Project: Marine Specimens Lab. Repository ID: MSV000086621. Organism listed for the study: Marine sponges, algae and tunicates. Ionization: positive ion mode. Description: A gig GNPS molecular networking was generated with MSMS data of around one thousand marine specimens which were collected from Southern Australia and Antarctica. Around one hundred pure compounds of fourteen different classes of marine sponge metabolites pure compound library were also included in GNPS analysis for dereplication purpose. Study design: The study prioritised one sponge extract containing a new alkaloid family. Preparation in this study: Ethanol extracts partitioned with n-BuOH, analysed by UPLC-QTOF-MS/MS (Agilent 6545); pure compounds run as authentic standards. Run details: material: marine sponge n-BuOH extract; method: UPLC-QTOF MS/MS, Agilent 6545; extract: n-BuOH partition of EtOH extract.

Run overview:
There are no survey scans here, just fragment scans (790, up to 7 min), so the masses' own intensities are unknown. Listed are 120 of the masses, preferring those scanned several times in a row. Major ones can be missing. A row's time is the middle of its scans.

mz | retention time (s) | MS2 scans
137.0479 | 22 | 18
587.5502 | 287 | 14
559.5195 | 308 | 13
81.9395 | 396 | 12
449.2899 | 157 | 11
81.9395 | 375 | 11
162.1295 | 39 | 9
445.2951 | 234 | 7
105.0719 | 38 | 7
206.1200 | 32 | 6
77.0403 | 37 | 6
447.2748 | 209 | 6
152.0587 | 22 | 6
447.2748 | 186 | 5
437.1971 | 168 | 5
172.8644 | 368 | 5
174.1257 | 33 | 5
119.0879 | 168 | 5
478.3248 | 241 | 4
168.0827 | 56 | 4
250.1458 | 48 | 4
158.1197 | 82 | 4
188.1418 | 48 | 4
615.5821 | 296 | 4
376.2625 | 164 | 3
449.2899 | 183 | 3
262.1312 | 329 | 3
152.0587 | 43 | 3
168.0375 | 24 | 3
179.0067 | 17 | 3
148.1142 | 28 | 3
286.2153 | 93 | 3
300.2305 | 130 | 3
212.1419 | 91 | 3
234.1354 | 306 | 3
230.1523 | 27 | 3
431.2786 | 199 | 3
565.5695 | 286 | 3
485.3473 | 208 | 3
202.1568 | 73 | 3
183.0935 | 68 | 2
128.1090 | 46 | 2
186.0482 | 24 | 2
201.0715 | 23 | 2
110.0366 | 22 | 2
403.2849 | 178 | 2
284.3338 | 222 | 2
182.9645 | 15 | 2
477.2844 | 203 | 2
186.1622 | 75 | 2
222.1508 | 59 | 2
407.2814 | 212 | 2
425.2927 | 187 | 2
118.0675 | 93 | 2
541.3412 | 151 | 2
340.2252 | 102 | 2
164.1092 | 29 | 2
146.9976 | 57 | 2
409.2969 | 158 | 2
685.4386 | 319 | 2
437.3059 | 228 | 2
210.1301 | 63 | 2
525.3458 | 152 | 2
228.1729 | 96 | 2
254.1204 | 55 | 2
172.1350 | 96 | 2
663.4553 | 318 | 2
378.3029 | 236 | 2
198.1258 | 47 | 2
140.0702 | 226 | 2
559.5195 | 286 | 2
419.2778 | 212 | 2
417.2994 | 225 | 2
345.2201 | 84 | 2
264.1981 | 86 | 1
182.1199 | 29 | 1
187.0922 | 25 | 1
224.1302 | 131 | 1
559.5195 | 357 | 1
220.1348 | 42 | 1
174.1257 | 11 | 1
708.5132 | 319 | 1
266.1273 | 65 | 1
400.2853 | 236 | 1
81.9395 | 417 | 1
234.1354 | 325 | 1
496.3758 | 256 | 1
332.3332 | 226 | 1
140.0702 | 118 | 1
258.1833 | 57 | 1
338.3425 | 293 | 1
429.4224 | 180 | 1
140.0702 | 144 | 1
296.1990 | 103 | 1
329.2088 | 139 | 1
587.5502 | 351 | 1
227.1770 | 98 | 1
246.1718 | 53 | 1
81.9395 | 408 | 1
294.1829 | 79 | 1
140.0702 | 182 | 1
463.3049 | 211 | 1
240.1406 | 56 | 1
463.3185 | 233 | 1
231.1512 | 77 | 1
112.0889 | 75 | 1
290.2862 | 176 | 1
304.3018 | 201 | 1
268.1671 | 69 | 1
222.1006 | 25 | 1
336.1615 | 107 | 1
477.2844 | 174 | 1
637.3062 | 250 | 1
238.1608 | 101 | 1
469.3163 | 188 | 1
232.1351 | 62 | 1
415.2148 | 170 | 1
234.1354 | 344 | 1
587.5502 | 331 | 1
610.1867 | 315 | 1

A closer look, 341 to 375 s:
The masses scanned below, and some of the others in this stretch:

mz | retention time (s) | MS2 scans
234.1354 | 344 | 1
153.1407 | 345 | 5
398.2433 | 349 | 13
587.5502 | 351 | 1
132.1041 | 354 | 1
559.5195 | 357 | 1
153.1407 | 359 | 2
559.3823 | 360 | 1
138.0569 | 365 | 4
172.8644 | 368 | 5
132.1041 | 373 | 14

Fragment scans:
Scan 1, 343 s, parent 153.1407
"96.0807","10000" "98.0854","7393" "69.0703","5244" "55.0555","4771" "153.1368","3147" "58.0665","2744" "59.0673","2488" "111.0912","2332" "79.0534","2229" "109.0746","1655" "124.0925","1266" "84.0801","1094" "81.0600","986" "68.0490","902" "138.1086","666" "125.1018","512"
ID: Ion formula C9H17N2+; adduct and structure open.
Peak assignments:
- 55.0555 C4H7+ loss of C5H10N2
- 58.0665 C3H8N+ loss of C6H9N
- 68.0490 C4H6N+ loss of C5H11N
- 69.0703 C5H9+ loss of C4H8N2
- 79.0534 C6H7+ loss of C3H10N2
- 84.0801 C5H10N+ loss of C4H7N
- 96.0807 C6H10N+ loss of C3H7N
- 109.0746 C6H9N2+ loss of C3H8
- 111.0912 C6H11N2+ loss of C3H6
- 153.1368 precursor

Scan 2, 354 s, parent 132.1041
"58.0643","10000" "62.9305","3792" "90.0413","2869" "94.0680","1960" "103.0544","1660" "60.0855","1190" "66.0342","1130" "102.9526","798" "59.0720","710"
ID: No annotation.

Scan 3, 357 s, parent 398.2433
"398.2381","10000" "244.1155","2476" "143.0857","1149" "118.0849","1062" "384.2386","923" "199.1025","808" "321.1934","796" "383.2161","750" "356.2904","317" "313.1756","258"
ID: Best ion formula, uncertain: C21H33N3NaO3+. This ion alone may not settle the call.

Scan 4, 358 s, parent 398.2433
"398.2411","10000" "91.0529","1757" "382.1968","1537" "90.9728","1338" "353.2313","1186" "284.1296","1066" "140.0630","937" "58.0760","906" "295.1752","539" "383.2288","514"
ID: Best ion formula, uncertain: C21H33N3NaO3+. This ion alone may not settle the call.

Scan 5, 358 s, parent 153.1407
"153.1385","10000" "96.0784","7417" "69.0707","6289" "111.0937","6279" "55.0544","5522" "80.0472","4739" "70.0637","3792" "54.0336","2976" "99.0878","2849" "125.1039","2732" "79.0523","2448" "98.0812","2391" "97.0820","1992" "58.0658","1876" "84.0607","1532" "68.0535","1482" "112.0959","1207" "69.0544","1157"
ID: Mass differences fit C3H6 to 111.0937. By mass alone: 69.0707 C5H9+, 58.0658 C3H8N+, 55.0544 C4H7+.

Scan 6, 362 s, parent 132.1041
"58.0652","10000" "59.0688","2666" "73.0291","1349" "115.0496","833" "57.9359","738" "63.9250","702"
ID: By mass alone: 73.0291 C3H5O2+.

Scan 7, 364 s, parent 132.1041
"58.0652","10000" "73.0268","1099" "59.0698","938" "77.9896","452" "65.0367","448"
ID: Unknown.

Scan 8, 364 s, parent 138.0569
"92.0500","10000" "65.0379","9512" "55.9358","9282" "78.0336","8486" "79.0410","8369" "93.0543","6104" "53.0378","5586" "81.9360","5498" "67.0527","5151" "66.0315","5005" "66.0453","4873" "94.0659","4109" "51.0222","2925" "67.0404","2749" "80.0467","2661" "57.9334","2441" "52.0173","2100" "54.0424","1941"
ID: By mass alone: 94.0659 C6H8N+, 92.0500 C6H6N+.

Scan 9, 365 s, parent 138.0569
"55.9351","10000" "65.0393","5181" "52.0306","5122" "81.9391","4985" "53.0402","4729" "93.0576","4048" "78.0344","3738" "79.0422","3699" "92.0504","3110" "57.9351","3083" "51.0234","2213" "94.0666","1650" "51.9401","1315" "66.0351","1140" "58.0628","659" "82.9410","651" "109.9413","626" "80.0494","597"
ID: Mass differences fit CO2 to 94.0666. By mass alone: 92.0504 C6H6N+, 78.0344 C5H4N+, 66.0351 C4H4N+, 65.0393 C5H5+, 51.0234 C4H3+.

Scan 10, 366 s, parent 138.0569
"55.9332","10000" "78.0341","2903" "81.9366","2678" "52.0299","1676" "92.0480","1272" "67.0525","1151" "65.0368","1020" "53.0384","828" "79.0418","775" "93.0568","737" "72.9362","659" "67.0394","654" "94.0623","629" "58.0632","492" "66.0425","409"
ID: By mass alone: 78.0341 C5H4N+.

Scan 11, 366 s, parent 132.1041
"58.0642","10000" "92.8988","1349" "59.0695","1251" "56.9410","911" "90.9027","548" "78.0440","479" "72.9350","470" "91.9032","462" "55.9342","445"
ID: C6H14NO2+; most likely C6H13NO2 as [M+H]+. No structure assigned.
Peak assignments:
- 58.0642 C3H8N+ loss of C3H6O2

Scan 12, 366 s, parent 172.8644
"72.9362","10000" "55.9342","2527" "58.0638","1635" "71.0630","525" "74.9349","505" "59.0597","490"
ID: Reads as inorganic or metal-containing ion.

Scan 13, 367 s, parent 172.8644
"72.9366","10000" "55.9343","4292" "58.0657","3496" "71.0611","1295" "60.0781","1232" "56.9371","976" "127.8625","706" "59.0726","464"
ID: Reads as inorganic or metal-containing ion.

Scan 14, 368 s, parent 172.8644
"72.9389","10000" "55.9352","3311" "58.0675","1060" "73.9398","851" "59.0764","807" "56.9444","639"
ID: Reads as inorganic or metal-containing ion.

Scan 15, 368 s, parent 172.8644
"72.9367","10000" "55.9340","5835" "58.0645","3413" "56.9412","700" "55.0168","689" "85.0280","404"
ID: Reads as inorganic or metal-containing ion.

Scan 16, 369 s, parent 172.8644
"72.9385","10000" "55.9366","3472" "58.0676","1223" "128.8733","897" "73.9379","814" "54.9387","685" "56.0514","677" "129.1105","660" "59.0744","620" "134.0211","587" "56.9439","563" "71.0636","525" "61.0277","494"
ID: Reads as inorganic or metal-containing ion.

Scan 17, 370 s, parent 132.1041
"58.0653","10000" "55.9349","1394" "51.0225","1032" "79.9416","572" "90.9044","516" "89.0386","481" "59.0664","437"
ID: C6H14NO2+; most likely C6H13NO2 as [M+H]+. No structure assigned.
Peak assignments:
- 51.0225 C4H3+
- 58.0653 C3H8N+ loss of C3H6O2

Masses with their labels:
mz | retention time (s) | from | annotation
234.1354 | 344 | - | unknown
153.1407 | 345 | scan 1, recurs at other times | C9H17N2+ (perhaps background, or a peak's tail)
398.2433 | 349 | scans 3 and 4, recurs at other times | tentatively C21H33N3NaO3+ (perhaps background, or a peak's tail)
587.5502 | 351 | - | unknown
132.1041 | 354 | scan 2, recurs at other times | unknown (perhaps background, or a peak's tail)
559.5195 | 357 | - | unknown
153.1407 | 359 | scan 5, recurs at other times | unknown (perhaps background, or a peak's tail)
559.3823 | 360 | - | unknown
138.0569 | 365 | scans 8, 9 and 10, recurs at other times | unknown (perhaps background, or a peak's tail)
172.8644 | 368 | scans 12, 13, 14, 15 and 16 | probably an inorganic or metal-containing ion
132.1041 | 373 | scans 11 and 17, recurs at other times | probably C6H13NO2 [M+H]+ (perhaps background, or a peak's tail)